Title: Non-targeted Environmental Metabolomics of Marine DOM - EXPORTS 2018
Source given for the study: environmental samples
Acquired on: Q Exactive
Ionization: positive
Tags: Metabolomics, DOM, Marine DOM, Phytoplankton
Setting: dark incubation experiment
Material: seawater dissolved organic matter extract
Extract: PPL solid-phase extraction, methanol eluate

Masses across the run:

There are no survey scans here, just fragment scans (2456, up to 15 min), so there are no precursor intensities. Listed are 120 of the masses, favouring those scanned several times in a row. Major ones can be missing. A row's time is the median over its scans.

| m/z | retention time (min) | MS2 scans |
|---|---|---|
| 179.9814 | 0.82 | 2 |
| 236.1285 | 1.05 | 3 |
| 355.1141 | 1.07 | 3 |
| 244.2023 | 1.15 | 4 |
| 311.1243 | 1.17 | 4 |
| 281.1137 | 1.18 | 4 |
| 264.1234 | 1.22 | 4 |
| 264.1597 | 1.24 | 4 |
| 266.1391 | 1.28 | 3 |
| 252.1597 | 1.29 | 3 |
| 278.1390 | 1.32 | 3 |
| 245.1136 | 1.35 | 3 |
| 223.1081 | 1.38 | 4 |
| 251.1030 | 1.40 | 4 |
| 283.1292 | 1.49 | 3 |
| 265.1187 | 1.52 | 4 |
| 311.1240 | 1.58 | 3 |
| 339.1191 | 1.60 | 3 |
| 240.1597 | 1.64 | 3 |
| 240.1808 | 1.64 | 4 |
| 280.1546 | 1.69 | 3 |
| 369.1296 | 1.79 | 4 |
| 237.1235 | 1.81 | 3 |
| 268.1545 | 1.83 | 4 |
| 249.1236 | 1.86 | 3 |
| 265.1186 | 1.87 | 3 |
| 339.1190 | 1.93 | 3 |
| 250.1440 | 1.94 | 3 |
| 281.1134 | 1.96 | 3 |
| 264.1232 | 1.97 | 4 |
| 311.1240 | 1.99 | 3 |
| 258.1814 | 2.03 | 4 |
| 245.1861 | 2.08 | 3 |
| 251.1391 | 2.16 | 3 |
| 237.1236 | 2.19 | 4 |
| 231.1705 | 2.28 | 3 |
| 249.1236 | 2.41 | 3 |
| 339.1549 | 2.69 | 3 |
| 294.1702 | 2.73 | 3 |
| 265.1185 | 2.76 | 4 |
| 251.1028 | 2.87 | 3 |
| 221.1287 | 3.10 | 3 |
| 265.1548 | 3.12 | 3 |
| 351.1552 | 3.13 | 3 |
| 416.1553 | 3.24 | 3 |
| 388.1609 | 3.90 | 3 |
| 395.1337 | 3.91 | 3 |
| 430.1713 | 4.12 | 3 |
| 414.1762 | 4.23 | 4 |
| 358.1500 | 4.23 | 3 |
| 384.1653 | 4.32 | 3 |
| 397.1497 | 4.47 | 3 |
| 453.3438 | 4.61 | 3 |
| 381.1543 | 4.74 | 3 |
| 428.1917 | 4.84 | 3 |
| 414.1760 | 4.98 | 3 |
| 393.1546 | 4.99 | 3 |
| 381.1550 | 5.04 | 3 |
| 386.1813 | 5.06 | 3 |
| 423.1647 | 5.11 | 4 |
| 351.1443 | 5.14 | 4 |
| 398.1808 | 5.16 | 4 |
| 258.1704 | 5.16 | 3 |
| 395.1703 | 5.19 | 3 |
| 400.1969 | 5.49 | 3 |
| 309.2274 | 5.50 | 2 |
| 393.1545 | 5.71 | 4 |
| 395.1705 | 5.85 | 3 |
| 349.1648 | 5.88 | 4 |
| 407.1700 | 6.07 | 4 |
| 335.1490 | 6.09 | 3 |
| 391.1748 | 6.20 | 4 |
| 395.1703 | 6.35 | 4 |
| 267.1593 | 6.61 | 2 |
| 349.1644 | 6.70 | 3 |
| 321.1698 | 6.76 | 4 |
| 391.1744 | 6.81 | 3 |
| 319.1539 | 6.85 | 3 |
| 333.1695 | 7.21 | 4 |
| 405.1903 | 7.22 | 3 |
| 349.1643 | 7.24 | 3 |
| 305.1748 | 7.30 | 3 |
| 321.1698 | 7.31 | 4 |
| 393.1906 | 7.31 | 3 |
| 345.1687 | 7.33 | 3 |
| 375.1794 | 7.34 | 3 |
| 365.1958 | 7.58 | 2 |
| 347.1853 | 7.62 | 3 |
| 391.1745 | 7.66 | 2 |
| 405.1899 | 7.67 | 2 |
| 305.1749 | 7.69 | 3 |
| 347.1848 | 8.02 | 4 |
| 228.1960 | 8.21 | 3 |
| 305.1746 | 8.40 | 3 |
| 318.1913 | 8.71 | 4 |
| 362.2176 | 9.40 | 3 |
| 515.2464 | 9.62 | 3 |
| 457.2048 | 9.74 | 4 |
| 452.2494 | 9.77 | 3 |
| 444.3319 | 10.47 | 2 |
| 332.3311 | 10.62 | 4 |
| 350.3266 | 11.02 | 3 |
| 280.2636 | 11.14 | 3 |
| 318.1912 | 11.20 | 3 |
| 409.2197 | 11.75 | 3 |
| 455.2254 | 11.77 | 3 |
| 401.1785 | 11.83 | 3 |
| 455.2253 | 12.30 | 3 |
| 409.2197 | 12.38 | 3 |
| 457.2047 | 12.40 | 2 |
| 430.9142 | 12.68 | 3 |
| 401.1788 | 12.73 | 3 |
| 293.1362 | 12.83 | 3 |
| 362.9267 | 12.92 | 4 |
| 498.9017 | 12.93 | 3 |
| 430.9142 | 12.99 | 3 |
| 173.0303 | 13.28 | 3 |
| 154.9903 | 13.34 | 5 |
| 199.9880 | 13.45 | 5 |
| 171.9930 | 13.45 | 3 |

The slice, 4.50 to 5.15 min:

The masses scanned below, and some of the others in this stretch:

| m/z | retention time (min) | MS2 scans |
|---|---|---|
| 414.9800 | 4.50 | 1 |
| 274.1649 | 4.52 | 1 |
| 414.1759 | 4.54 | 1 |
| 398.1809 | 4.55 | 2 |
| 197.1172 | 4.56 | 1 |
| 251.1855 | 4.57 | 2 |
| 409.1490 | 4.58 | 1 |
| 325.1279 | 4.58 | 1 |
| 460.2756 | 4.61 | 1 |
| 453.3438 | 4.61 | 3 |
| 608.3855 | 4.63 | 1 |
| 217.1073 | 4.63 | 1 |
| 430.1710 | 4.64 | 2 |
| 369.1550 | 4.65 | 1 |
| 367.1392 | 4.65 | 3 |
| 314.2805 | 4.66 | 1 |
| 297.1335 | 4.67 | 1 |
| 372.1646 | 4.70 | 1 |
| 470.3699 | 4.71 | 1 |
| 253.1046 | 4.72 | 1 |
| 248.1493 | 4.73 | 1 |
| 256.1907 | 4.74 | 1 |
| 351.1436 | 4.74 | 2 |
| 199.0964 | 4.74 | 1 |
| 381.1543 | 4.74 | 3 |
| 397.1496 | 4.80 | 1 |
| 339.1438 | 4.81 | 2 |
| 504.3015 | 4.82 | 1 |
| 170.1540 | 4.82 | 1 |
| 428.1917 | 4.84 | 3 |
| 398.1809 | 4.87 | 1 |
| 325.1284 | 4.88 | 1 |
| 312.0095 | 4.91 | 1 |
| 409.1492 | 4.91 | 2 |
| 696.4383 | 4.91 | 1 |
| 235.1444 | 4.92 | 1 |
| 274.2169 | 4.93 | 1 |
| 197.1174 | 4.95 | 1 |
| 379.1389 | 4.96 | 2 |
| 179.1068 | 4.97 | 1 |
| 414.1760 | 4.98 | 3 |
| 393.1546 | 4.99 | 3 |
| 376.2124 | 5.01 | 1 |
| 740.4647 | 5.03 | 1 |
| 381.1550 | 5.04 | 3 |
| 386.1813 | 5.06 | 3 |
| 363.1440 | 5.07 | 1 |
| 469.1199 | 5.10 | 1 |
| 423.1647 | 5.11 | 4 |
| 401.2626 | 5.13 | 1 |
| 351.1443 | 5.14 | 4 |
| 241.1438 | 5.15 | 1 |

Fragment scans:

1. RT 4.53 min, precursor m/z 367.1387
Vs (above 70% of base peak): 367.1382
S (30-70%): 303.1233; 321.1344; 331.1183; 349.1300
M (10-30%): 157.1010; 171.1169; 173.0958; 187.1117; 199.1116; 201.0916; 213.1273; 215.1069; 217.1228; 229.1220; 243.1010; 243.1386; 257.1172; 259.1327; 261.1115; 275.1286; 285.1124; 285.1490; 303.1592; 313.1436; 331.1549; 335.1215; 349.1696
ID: Ion C18H23O8+, likely [M+H]+ of C18H22O8; structure open.
Peaks:
  m/z 367.1382 precursor
  m/z 331.1183 C18H19O6+ (2 H2O lost)
  m/z 321.1344 C17H21O6+ (CH2O2 lost)
  m/z 303.1233 C17H19O5+ (CH2O2 + H2O lost)
  m/z 285.1124 C17H17O4+
  m/z 275.1286 C16H19O4+ (C2H4O4 lost)
  m/z 261.1115 C15H17O4+
  m/z 259.1327 C16H19O3+
  m/z 257.1172 C16H17O3+
  m/z 243.1386 C16H19O2+
  m/z 243.1010 C15H15O3+
  m/z 229.1220 C15H17O2+
  m/z 217.1228 C14H17O2+
  m/z 215.1069 C14H15O2+
  m/z 213.1273 C15H17O+
  m/z 201.0916 C13H13O2+
  m/z 199.1116 C14H15O+
  m/z 187.1117 C13H15O+
  m/z 173.0958 C12H13O+
  m/z 171.1169 C13H15+
  m/z 157.1010 C12H13+

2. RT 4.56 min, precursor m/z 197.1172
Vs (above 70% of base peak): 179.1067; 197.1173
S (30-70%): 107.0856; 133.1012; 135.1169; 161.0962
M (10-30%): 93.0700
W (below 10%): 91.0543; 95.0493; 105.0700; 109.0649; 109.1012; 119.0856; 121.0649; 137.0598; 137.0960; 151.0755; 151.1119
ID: Level 2: Loliolide | C11H16O3 | [M+H]+ | CC1(C)CC(O)CC2(C)OC(=O)C=C12 Stereochemistry is not determined.
Peaks:
  m/z 197.1173 precursor
  m/z 179.1067 C11H15O2+ (H2O lost)
  m/z 161.0962 C11H13O+ (2 H2O lost)
  m/z 151.1119 C10H15O+ (CH2O2 lost)
  m/z 151.0755 C9H11O2+ (C2H6O lost)
  m/z 137.0960 C9H13O+ (C2H4O2 lost)
  m/z 137.0598 C8H9O2+ (C3H8O lost)
  m/z 135.1169 C10H15+ (CH2O3 lost)
  m/z 133.1012 C10H13+ (CH2O2 + H2O lost)
  m/z 121.0649 C8H9O+ (C3H8O2 lost)
  m/z 119.0856 C9H11+ (C2H6O3 lost)
  m/z 109.1012 C8H13+ (C3H4O3 lost)
  m/z 109.0649 C7H9O+ (C4H8O2 lost)
  m/z 107.0856 C8H11+ (C3H6O3 lost)
  m/z 105.0700 C8H9+ (C3H8O3 lost)
  m/z 95.0493 C6H7O+
  m/z 93.0700 C7H9+
  m/z 91.0543 C7H7+

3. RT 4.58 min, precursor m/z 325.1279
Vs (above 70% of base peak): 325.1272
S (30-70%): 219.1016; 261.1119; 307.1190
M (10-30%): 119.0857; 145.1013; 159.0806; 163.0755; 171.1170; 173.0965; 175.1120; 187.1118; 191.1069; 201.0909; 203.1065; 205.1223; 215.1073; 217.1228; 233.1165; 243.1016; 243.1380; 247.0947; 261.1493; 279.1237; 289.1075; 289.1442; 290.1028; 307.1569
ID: Ion C16H21O7+, likely [M+H]+ of C16H20O7; structure open.
Peaks:
  m/z 325.1272 precursor
  m/z 289.1075 C16H17O5+ (2 H2O lost)
  m/z 279.1237 C15H19O5+ (CH2O2 lost)
  m/z 261.1119 C15H17O4+ (CH2O2 + H2O lost)
  m/z 243.1016 C15H15O3+
  m/z 233.1165 C14H17O3+ (C2H4O4 lost)
  m/z 219.1016 C13H15O3+
  m/z 217.1228 C14H17O2+
  m/z 215.1073 C14H15O2+
  m/z 205.1223 C13H17O2+
  m/z 203.1065 C13H15O2+
  m/z 201.0909 C13H13O2+
  m/z 191.1069 C12H15O2+
  m/z 187.1118 C13H15O+
  m/z 175.1120 C12H15O+
  m/z 173.0965 C12H13O+
  m/z 171.1170 C13H15+
  m/z 163.0755 C10H11O2+
  m/z 159.0806 C11H11O+
  m/z 145.1013 C11H13+
  m/z 119.0857 C9H11+

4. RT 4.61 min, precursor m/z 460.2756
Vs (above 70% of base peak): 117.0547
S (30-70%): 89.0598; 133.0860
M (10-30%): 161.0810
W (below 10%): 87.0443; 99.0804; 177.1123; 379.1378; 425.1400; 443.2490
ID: Likely COC(=O)COCCOCCOCCOCCOCCOCCOCCOCCO (C19H38O11, [M+NH4]+).
Ranked candidates for C19H38O11 [M+NH4]+:
  COC(=O)COCCOCCOCCOCCOCCOCCOCCOCCO: 0.72
  O=C(O)CCOCCOCCOCCOCCOCCOCCOCCOCCO: 0.05
  none of these: 0.23
Peaks:
  m/z 443.2490 C19H39O11+ (NH3 lost)
  m/z 177.1123 C8H17O4+ from *CCOCCOCCOCCO
  m/z 161.0810 C7H13O4+
  m/z 133.0860 C6H13O3+ from *CCOCCOCCO
  m/z 117.0547 C5H9O3+
  m/z 89.0598 C4H9O2+ from *CCOCCO
  m/z 87.0443 C4H7O2+

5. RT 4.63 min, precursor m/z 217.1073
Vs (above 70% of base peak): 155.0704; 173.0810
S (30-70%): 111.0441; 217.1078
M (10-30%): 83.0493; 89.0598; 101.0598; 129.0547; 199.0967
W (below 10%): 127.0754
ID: [M+H]+ of C10H16O5; best candidate, uncertain: Lactone G (AA-DEG), O=C1CCCCC(=O)OCCOCCO1.
Ranked candidates for C10H16O5 [M+H]+:
  Lactone G (AA-DEG), O=C1CCCCC(=O)OCCOCCO1: 0.63
  none of these: 0.37
Peaks:
  m/z 217.1078 precursor
  m/z 199.0967 C10H15O4+ (H2O lost)
  m/z 173.0810 C8H13O4+ (C2H4O lost)
  m/z 155.0704 C8H11O3+ (C2H6O2 lost)
  m/z 129.0547 C6H9O3+ (C4H8O2 lost)
  m/z 127.0754 C7H11O2+ (C3H6O3 lost)
  m/z 111.0441 C6H7O2+
  m/z 101.0598 C5H9O2+
  m/z 89.0598 C4H9O2+
  m/z 83.0493 C5H7O+

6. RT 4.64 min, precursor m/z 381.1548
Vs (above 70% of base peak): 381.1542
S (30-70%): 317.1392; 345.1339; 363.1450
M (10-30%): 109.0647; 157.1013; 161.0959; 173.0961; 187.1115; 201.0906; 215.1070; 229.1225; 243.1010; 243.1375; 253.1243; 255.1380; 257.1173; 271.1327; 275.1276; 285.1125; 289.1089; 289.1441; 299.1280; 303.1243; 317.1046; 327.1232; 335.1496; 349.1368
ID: The ion is C19H25O8+.
Peaks:
  m/z 381.1542 precursor
  m/z 363.1450 C19H23O7+ (H2O lost)
  m/z 345.1339 C19H21O6+ (2 H2O lost)
  m/z 335.1496 C18H23O6+ (CH2O2 lost)
  m/z 327.1232 C19H19O5+ (3 H2O lost)
  m/z 317.1392 C18H21O5+ (CH2O2 + H2O lost)
  m/z 299.1280 C18H19O4+
  m/z 289.1441 C17H21O4+ (C2H4O4 lost)
  m/z 285.1125 C17H17O4+
  m/z 275.1276 C16H19O4+
  m/z 271.1327 C17H19O3+
  m/z 257.1173 C16H17O3+
  m/z 255.1380 C17H19O2+
  m/z 243.1375 C16H19O2+
  m/z 243.1010 C15H15O3+
  m/z 229.1225 C15H17O2+
  m/z 215.1070 C14H15O2+
  m/z 201.0906 C13H13O2+
  m/z 187.1115 C13H15O+
  m/z 173.0961 C12H13O+
  m/z 161.0959 C11H13O+
  m/z 157.1013 C12H13+
  m/z 109.0647 C7H9O+

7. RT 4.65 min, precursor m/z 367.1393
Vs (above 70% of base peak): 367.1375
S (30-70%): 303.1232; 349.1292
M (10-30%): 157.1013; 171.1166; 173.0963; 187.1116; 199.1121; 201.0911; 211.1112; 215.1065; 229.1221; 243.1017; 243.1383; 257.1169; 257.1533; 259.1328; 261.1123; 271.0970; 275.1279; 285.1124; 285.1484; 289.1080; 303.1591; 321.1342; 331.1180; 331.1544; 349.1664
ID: The ion is C18H23O8+.
Peaks:
  m/z 367.1375 precursor
  m/z 349.1292 C18H21O7+ (H2O lost)
  m/z 331.1180 C18H19O6+ (2 H2O lost)
  m/z 321.1342 C17H21O6+ (CH2O2 lost)
  m/z 303.1232 C17H19O5+ (CH2O2 + H2O lost)
  m/z 289.1080 C16H17O5+ (C2H6O3 lost)
  m/z 285.1124 C17H17O4+
  m/z 275.1279 C16H19O4+ (C2H4O4 lost)
  m/z 271.0970 C16H15O4+
  m/z 261.1123 C15H17O4+
  m/z 259.1328 C16H19O3+
  m/z 257.1169 C16H17O3+
  m/z 243.1383 C16H19O2+
  m/z 243.1017 C15H15O3+
  m/z 229.1221 C15H17O2+
  m/z 215.1065 C14H15O2+
  m/z 211.1112 C15H15O+
  m/z 201.0911 C13H13O2+
  m/z 199.1121 C14H15O+
  m/z 187.1116 C13H15O+
  m/z 173.0963 C12H13O+
  m/z 171.1166 C13H15+
  m/z 157.1013 C12H13+

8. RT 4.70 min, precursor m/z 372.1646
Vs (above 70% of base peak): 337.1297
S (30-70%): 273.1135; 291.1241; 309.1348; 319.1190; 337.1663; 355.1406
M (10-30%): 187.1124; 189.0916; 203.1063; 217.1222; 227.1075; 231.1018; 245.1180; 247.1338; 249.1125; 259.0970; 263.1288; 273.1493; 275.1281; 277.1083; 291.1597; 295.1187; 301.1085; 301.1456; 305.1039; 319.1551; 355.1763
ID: Ion C17H26NO8+, likely [M+NH4]+ of C17H22O8; structure open.

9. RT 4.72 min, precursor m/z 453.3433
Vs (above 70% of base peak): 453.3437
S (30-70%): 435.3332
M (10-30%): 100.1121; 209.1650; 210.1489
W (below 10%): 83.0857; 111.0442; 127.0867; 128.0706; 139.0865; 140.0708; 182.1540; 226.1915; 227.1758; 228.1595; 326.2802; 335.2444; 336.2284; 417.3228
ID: The ion is C24H45N4O4+. Class: Lactams.
Peaks:
  m/z 453.3437 precursor
  m/z 435.3332 C24H43N4O3+ (H2O lost)
  m/z 417.3228 C24H41N4O2+ (2 H2O lost)
  m/z 336.2284 C18H30N3O3+
  m/z 335.2444 C18H31N4O2+
  m/z 326.2802 C18H36N3O2+
  m/z 228.1595 C12H22NO3+
  m/z 227.1758 C12H23N2O2+
  m/z 226.1915 C12H24N3O+
  m/z 210.1489 C12H20NO2+
  m/z 209.1650 C12H21N2O+
  m/z 182.1540 C11H20NO+
  m/z 139.0865 C7H11N2O+
  m/z 128.0706 C6H10NO2+
  m/z 127.0867 C6H11N2O+
  m/z 111.0442 C6H7O2+
  m/z 100.1121 C6H14N+
  m/z 83.0857 C6H11+

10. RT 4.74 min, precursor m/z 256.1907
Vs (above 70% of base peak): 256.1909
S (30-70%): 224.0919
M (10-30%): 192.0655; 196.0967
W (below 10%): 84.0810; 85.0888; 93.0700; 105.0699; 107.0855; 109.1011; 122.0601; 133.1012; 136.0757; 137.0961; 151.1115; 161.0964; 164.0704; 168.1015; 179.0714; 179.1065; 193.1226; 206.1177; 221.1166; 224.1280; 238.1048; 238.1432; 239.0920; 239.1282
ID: Fragments with one fitting formula: 137.0961 C9H13O+, 107.0855 C8H11+, 93.0700 C7H9+.

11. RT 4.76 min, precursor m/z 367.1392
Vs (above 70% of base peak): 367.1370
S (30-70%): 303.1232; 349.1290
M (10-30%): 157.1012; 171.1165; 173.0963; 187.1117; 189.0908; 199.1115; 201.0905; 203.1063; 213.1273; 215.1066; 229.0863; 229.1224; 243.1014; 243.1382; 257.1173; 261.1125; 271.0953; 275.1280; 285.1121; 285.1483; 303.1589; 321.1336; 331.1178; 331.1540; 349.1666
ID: Ion C18H23O8+, likely [M+H]+ of C18H22O8; structure open.
Peaks:
  m/z 367.1370 precursor
  m/z 349.1290 C18H21O7+ (H2O lost)
  m/z 331.1178 C18H19O6+ (2 H2O lost)
  m/z 321.1336 C17H21O6+ (CH2O2 lost)
  m/z 303.1232 C17H19O5+ (CH2O2 + H2O lost)
  m/z 285.1121 C17H17O4+
  m/z 275.1280 C16H19O4+ (C2H4O4 lost)
  m/z 261.1125 C15H17O4+
  m/z 257.1173 C16H17O3+
  m/z 243.1382 C16H19O2+
  m/z 243.1014 C15H15O3+
  m/z 229.1224 C15H17O2+
  m/z 229.0863 C14H13O3+
  m/z 215.1066 C14H15O2+
  m/z 213.1273 C15H17O+
  m/z 203.1063 C13H15O2+
  m/z 201.0905 C13H13O2+
  m/z 199.1115 C14H15O+
  m/z 189.0908 C12H13O2+
  m/z 187.1117 C13H15O+
  m/z 173.0963 C12H13O+
  m/z 171.1165 C13H15+
  m/z 157.1012 C12H13+

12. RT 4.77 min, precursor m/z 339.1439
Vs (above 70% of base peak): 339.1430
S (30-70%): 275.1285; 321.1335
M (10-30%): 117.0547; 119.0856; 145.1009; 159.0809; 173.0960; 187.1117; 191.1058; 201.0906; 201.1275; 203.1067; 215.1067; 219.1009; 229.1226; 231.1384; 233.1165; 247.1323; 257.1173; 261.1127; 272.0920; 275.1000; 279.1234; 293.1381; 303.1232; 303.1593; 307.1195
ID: Ion C17H23O7+, likely [M+H]+ of C17H22O7; structure open.
Peaks:
  m/z 339.1430 precursor
  m/z 321.1335 C17H21O6+ (H2O lost)
  m/z 303.1232 C17H19O5+ (2 H2O lost)
  m/z 293.1381 C16H21O5+ (CH2O2 lost)
  m/z 279.1234 C15H19O5+ (C2H4O2 lost)
  m/z 275.1285 C16H19O4+ (CH2O2 + H2O lost)
  m/z 261.1127 C15H17O4+ (C2H6O3 lost)
  m/z 257.1173 C16H17O3+
  m/z 247.1323 C15H19O3+ (C2H4O4 lost)
  m/z 233.1165 C14H17O3+
  m/z 231.1384 C15H19O2+
  m/z 229.1226 C15H17O2+
  m/z 219.1009 C13H15O3+
  m/z 215.1067 C14H15O2+
  m/z 203.1067 C13H15O2+
  m/z 201.1275 C14H17O+
  m/z 201.0906 C13H13O2+
  m/z 191.1058 C12H15O2+
  m/z 187.1117 C13H15O+
  m/z 173.0960 C12H13O+
  m/z 159.0809 C11H11O+
  m/z 145.1009 C11H13+
  m/z 119.0856 C9H11+
  m/z 117.0547 C5H9O3+

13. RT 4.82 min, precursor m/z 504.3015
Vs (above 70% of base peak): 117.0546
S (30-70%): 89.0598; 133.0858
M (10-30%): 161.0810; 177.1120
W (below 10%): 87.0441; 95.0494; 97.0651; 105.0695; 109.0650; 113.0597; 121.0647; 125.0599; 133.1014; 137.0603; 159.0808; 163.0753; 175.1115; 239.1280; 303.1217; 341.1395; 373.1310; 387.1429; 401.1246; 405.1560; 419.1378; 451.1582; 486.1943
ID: [M+NH4]+ of C21H42O12; a weak lead is COC(=O)COCCOCCOCCOCCOCCOCCOCCOCCOCCO or something close to it. Class: Carboxylic acids and derivatives.
Ranked candidates for C21H42O12 [M+NH4]+:
  COC(=O)COCCOCCOCCOCCOCCOCCOCCOCCOCCO: 0.30
  none of these: 0.70
Peaks:
  m/z 239.1280 C13H19O4+
  m/z 177.1120 C8H17O4+
  m/z 175.1115 C12H15O+
  m/z 163.0753 C10H11O2+
  m/z 161.0810 C7H13O4+
  m/z 159.0808 C11H11O+
  m/z 137.0603 C8H9O2+
  m/z 133.1014 C10H13+
  m/z 133.0858 C6H13O3+
  m/z 125.0599 C7H9O2+
  m/z 121.0647 C8H9O+
  m/z 117.0546 C5H9O3+
  m/z 113.0597 C6H9O2+
  m/z 109.0650 C7H9O+
  m/z 105.0695 C8H9+
  m/z 97.0651 C6H9O+
  m/z 95.0494 C6H7O+
  m/z 89.0598 C4H9O2+
  m/z 87.0441 C4H7O2+

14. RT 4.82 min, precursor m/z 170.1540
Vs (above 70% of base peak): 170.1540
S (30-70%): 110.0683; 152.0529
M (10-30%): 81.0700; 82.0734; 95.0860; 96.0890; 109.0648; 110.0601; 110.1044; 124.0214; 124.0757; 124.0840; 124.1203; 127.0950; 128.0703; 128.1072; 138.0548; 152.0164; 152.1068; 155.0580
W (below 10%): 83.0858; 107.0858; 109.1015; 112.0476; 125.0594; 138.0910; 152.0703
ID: Tentative composition C10H20NO+. May be an in-source fragment.

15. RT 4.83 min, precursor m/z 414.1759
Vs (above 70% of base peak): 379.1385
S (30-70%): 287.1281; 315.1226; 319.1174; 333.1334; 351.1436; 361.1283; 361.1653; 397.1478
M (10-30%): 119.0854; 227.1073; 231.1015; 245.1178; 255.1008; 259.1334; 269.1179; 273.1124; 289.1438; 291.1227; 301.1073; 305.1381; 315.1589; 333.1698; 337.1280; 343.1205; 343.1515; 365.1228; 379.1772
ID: Ion C19H28NO9+, likely [M+NH4]+ of C19H24O9; structure open.
Peaks:
  m/z 379.1385 C19H23O8+ (H2O + NH3 lost)
  m/z 365.1228 C18H21O8+
  m/z 361.1283 C19H21O7+ (2 H2O + NH3 lost)
  m/z 351.1436 C18H23O7+ (CH5NO2 lost)
  m/z 337.1280 C17H21O7+ (C2H7NO2 lost)
  m/z 333.1334 C18H21O6+
  m/z 319.1174 C17H19O6+
  m/z 315.1226 C18H19O5+
  m/z 305.1381 C17H21O5+
  m/z 301.1073 C17H17O5+
  m/z 291.1227 C16H19O5+
  m/z 289.1438 C17H21O4+
  m/z 287.1281 C17H19O4+
  m/z 273.1124 C16H17O4+
  m/z 269.1179 C17H17O3+
  m/z 259.1334 C16H19O3+
  m/z 255.1008 C16H15O3+
  m/z 245.1178 C15H17O3+
  m/z 231.1015 C14H15O3+
  m/z 227.1073 C15H15O2+
  m/z 119.0854 C9H11+

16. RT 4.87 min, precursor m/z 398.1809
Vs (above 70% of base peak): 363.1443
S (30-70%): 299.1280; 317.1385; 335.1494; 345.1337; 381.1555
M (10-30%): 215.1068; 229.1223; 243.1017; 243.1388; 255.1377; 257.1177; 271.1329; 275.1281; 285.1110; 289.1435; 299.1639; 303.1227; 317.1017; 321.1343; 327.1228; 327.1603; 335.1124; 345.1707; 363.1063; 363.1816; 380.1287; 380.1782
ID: Ion C19H28NO8+, likely [M+NH4]+ of C19H24O8; structure open.
Peaks:
  m/z 381.1555 C19H25O8+ (NH3 lost)
  m/z 363.1443 C19H23O7+ (H2O + NH3 lost)
  m/z 345.1337 C19H21O6+ (2 H2O + NH3 lost)
  m/z 335.1494 C18H23O6+ (CH5NO2 lost)
  m/z 335.1124 C17H19O7+
  m/z 327.1228 C19H19O5+
  m/z 321.1343 C17H21O6+ (C2H7NO2 lost)
  m/z 317.1385 C18H21O5+
  m/z 317.1017 C17H17O6+
  m/z 303.1227 C17H19O5+
  m/z 299.1280 C18H19O4+
  m/z 289.1435 C17H21O4+
  m/z 275.1281 C16H19O4+
  m/z 271.1329 C17H19O3+
  m/z 257.1177 C16H17O3+
  m/z 255.1377 C17H19O2+
  m/z 243.1388 C16H19O2+
  m/z 229.1223 C15H17O2+
  m/z 215.1068 C14H15O2+

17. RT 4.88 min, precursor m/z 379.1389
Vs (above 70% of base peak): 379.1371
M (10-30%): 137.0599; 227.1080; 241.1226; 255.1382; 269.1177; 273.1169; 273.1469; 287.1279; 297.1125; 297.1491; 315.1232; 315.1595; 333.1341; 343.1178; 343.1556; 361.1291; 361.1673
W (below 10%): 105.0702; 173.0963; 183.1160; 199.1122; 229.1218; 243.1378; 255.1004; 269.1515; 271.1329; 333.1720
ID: Appears at about the same time as scan 15, and together they fit one molecule, C19H24O9, as [M+NH4]+ there and [M+H-H2O]+ here. The ion is then C19H23O8+.
Peaks:
  m/z 379.1371 precursor
  m/z 361.1291 C19H21O7+ (H2O lost)
  m/z 343.1178 C19H19O6+ (2 H2O lost)
  m/z 333.1341 C18H21O6+ (CH2O2 lost)
  m/z 315.1232 C18H19O5+ (CH2O2 + H2O lost)
  m/z 297.1125 C18H17O4+
  m/z 287.1279 C17H19O4+ (C2H4O4 lost)
  m/z 271.1329 C17H19O3+
  m/z 269.1177 C17H17O3+
  m/z 255.1382 C17H19O2+
  m/z 243.1378 C16H19O2+
  m/z 241.1226 C16H17O2+
  m/z 229.1218 C15H17O2+
  m/z 199.1122 C14H15O+
  m/z 183.1160 C14H15+
  m/z 173.0963 C12H13O+
  m/z 137.0599 C8H9O2+
  m/z 105.0702 C8H9+

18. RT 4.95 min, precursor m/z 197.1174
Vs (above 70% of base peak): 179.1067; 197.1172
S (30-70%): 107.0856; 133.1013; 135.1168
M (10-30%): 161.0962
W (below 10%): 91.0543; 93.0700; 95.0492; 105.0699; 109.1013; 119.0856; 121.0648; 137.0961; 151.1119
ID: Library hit: Loliolide; C11H16O3; [M+H]+; CC1(C)CC(O)CC2(C)OC(=O)C=C12.
Peaks:
  m/z 197.1172 precursor
  m/z 179.1067 C11H15O2+ (H2O lost)
  m/z 161.0962 C11H13O+ (2 H2O lost)
  m/z 151.1119 C10H15O+ (CH2O2 lost)
  m/z 137.0961 C9H13O+ (C2H4O2 lost)
  m/z 135.1168 C10H15+ (CH2O3 lost)
  m/z 133.1013 C10H13+ (CH2O2 + H2O lost)
  m/z 121.0648 C8H9O+ (C3H8O2 lost)
  m/z 119.0856 C9H11+ (C2H6O3 lost)
  m/z 109.1013 C8H13+ (C3H4O3 lost)
  m/z 107.0856 C8H11+ (C3H6O3 lost)
  m/z 105.0699 C8H9+ (C3H8O3 lost)
  m/z 95.0492 C6H7O+
  m/z 93.0700 C7H9+
  m/z 91.0543 C7H7+

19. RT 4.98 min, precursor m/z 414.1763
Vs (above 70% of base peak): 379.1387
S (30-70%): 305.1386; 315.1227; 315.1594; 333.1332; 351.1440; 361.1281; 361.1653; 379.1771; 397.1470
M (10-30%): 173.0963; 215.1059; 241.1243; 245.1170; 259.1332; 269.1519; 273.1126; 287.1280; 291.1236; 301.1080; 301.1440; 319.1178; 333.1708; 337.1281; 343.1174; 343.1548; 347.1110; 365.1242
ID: Ion C19H28NO9+, likely [M+NH4]+ of C19H24O9; structure open.
Peaks:
  m/z 379.1387 C19H23O8+ (H2O + NH3 lost)
  m/z 365.1242 C18H21O8+
  m/z 361.1281 C19H21O7+ (2 H2O + NH3 lost)
  m/z 351.1440 C18H23O7+ (CH5NO2 lost)
  m/z 343.1174 C19H19O6+
  m/z 337.1281 C17H21O7+ (C2H7NO2 lost)
  m/z 333.1332 C18H21O6+
  m/z 319.1178 C17H19O6+
  m/z 315.1227 C18H19O5+
  m/z 305.1386 C17H21O5+
  m/z 301.1440 C18H21O4+
  m/z 301.1080 C17H17O5+
  m/z 291.1236 C16H19O5+
  m/z 287.1280 C17H19O4+
  m/z 273.1126 C16H17O4+
  m/z 259.1332 C16H19O3+
  m/z 245.1170 C15H17O3+
  m/z 215.1059 C14H15O2+
  m/z 173.0963 C12H13O+

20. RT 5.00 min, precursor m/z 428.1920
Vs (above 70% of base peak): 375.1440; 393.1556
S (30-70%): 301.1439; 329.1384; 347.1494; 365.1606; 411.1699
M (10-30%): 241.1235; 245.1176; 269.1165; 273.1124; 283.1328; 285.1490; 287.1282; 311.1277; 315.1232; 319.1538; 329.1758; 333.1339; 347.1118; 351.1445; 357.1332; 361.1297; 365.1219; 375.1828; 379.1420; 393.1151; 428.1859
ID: Ion C20H30NO9+, likely [M+NH4]+ of C20H26O9; structure open.
Peaks:
  m/z 393.1556 C20H25O8+ (H2O + NH3 lost)
  m/z 375.1440 C20H23O7+ (2 H2O + NH3 lost)
  m/z 365.1606 C19H25O7+ (CH5NO2 lost)
  m/z 357.1332 C20H21O6+
  m/z 351.1445 C18H23O7+ (C2H7NO2 lost)
  m/z 347.1494 C19H23O6+
  m/z 347.1118 C18H19O7+
  m/z 333.1339 C18H21O6+
  m/z 329.1384 C19H21O5+
  m/z 319.1538 C18H23O5+
  m/z 315.1232 C18H19O5+
  m/z 311.1277 C19H19O4+
  m/z 301.1439 C18H21O4+
  m/z 287.1282 C17H19O4+
  m/z 285.1490 C18H21O3+
  m/z 283.1328 C18H19O3+
  m/z 269.1165 C17H17O3+
  m/z 245.1176 C15H17O3+

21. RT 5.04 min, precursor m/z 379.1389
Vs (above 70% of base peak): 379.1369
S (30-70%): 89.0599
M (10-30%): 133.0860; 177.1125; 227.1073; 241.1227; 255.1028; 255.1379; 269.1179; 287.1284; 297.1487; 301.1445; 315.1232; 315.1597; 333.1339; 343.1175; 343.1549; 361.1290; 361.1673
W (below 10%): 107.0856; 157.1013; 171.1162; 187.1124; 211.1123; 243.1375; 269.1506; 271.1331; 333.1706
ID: This mass peaks at the same time as that of scan 15, and together they fit one molecule, C19H24O9, as [M+NH4]+ there and [M+H-H2O]+ here. The ion is then C19H23O8+.
Peaks:
  m/z 379.1369 precursor
  m/z 361.1290 C19H21O7+ (H2O lost)
  m/z 343.1175 C19H19O6+ (2 H2O lost)
  m/z 333.1339 C18H21O6+ (CH2O2 lost)
  m/z 315.1232 C18H19O5+ (CH2O2 + H2O lost)
  m/z 301.1445 C18H21O4+ (CH2O4 lost)
  m/z 287.1284 C17H19O4+ (C2H4O4 lost)
  m/z 271.1331 C17H19O3+
  m/z 269.1179 C17H17O3+
  m/z 255.1379 C17H19O2+
  m/z 243.1375 C16H19O2+
  m/z 241.1227 C16H17O2+
  m/z 227.1073 C15H15O2+
  m/z 211.1123 C15H15O+
  m/z 187.1124 C13H15O+
  m/z 177.1125 C8H17O4+
  m/z 171.1162 C13H15+
  m/z 157.1013 C12H13+
  m/z 133.0860 C6H13O3+
  m/z 107.0856 C8H11+
  m/z 89.0599 C4H9O2+

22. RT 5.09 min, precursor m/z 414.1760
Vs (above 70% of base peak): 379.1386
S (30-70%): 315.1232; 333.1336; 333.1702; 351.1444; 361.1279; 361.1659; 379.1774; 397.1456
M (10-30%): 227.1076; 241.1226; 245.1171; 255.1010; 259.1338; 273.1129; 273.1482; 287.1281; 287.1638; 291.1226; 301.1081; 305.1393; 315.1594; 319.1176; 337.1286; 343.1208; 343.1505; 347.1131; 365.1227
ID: Ion C19H28NO9+, likely [M+NH4]+ of C19H24O9; structure open.
Peaks:
  m/z 379.1386 C19H23O8+ (H2O + NH3 lost)
  m/z 365.1227 C18H21O8+
  m/z 361.1279 C19H21O7+ (2 H2O + NH3 lost)
  m/z 351.1444 C18H23O7+ (CH5NO2 lost)
  m/z 347.1131 C18H19O7+
  m/z 337.1286 C17H21O7+ (C2H7NO2 lost)
  m/z 333.1336 C18H21O6+
  m/z 319.1176 C17H19O6+
  m/z 315.1232 C18H19O5+
  m/z 305.1393 C17H21O5+
  m/z 301.1081 C17H17O5+
  m/z 291.1226 C16H19O5+
  m/z 287.1638 C18H23O3+
  m/z 287.1281 C17H19O4+
  m/z 273.1482 C17H21O3+
  m/z 273.1129 C16H17O4+
  m/z 259.1338 C16H19O3+
  m/z 255.1010 C16H15O3+
  m/z 245.1171 C15H17O3+
  m/z 241.1226 C16H17O2+
  m/z 227.1076 C15H15O2+

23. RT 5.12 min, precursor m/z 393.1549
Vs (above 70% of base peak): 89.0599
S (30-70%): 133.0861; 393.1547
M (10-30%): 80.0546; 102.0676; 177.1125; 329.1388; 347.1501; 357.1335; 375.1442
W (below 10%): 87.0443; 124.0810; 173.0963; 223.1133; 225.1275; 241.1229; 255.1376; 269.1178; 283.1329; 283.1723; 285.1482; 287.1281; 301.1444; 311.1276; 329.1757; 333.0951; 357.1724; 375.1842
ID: The ion is C20H25O8+.
Peaks:
  m/z 393.1547 precursor
  m/z 375.1442 C20H23O7+ (H2O lost)
  m/z 357.1335 C20H21O6+ (2 H2O lost)
  m/z 347.1501 C19H23O6+ (CH2O2 lost)
  m/z 329.1388 C19H21O5+ (CH2O2 + H2O lost)
  m/z 311.1276 C19H19O4+
  m/z 301.1444 C18H21O4+ (C2H4O4 lost)
  m/z 287.1281 C17H19O4+
  m/z 285.1482 C18H21O3+
  m/z 283.1329 C18H19O3+
  m/z 269.1178 C17H17O3+
  m/z 255.1376 C17H19O2+
  m/z 241.1229 C16H17O2+
  m/z 225.1275 C16H17O+
  m/z 177.1125 C8H17O4+
  m/z 173.0963 C12H13O+
  m/z 133.0861 C6H13O3+
  m/z 89.0599 C4H9O2+
  m/z 87.0443 C4H7O2+

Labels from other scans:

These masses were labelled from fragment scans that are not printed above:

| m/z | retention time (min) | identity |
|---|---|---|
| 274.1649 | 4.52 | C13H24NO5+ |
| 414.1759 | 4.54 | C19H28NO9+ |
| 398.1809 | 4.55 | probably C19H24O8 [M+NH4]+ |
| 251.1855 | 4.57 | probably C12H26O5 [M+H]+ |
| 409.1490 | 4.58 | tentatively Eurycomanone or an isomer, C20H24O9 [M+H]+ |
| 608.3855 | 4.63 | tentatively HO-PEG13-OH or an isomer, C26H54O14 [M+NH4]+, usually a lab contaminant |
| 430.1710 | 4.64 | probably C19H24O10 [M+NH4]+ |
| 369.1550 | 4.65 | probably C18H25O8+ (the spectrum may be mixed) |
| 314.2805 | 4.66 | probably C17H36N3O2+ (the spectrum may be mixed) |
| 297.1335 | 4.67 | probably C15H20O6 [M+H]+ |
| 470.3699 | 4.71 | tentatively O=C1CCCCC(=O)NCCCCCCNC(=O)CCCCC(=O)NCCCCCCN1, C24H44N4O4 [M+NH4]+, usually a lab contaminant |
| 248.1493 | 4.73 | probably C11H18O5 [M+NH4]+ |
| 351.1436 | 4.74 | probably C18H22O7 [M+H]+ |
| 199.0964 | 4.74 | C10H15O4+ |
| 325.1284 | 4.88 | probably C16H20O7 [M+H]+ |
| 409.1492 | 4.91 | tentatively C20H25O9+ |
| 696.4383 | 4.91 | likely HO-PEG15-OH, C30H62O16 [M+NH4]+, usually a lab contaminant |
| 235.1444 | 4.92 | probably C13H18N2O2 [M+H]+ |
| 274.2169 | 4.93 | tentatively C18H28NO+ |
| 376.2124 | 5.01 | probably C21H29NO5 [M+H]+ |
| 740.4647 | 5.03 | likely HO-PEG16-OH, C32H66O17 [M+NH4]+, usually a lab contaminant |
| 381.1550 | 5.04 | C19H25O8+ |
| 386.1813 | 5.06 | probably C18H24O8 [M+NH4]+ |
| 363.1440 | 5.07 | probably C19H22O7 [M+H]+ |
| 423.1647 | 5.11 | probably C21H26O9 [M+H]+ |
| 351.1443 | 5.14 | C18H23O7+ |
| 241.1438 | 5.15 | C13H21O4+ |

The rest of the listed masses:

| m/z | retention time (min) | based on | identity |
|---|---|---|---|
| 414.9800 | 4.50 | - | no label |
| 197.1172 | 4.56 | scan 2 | putatively Loliolide, C11H16O3 [M+H]+ |
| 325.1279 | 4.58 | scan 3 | probably C16H20O7 [M+H]+ |
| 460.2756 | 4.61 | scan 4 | likely COC(=O)COCCOCCOCCOCCOCCOCCOCCOCCO, C19H38O11 [M+NH4]+, usually a lab contaminant |
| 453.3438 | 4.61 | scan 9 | C24H45N4O4+ |
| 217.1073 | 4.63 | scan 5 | tentatively Lactone G (AA-DEG), C10H16O5 [M+H]+, usually a lab contaminant |
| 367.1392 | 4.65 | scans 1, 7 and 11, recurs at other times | probably C18H22O8 [M+H]+ (perhaps background, or a peak's tail) |
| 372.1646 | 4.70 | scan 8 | probably C17H22O8 [M+NH4]+ |
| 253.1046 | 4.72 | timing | probably [M+Na]+ of the molecule that gives 248.1493 (C11H18O5) |
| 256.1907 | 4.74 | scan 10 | no label |
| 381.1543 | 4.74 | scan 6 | C19H25O8+ |
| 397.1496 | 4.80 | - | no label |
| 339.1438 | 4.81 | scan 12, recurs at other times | probably C17H22O7 [M+H]+ (perhaps background, or a peak's tail) |
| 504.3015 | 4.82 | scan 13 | tentatively COC(=O)COCCOCCOCCOCCOCCOCCOCCOCCOCCO or an isomer, C21H42O12 [M+NH4]+, usually a lab contaminant |
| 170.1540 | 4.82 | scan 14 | tentatively C10H20NO+ |
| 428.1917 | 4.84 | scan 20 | probably C20H26O9 [M+NH4]+ |
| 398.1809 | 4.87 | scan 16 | probably C19H24O8 [M+NH4]+ |
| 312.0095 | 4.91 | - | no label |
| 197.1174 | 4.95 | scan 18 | putatively Loliolide, C11H16O3 [M+H]+ |
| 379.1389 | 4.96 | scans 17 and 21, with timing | probably [M+H-H2O]+ of the molecule that gives 414.1760 (C19H24O9) |
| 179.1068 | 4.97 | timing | probably [M+H-H2O]+ of the molecule that gives 197.1174 (putatively Loliolide) |
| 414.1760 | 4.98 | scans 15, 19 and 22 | probably C19H24O9 [M+NH4]+ |
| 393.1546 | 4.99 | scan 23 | C20H25O8+ |
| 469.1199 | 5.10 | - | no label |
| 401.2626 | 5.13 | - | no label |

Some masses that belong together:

- At 4.73 min, 2 masses probably come from one molecule, C11H18O5: 248.1493 [M+NH4]+ and 253.1046 [M+Na]+.
- At 4.95 min, 2 masses probably come from one molecule, putatively Loliolide (C11H16O3): 197.1174 [M+H]+ and 179.1068 [M+H-H2O]+.
- At 4.98 min, 2 masses probably come from one molecule, C19H24O9: 414.1760 [M+NH4]+ and 379.1389 [M+H-H2O]+.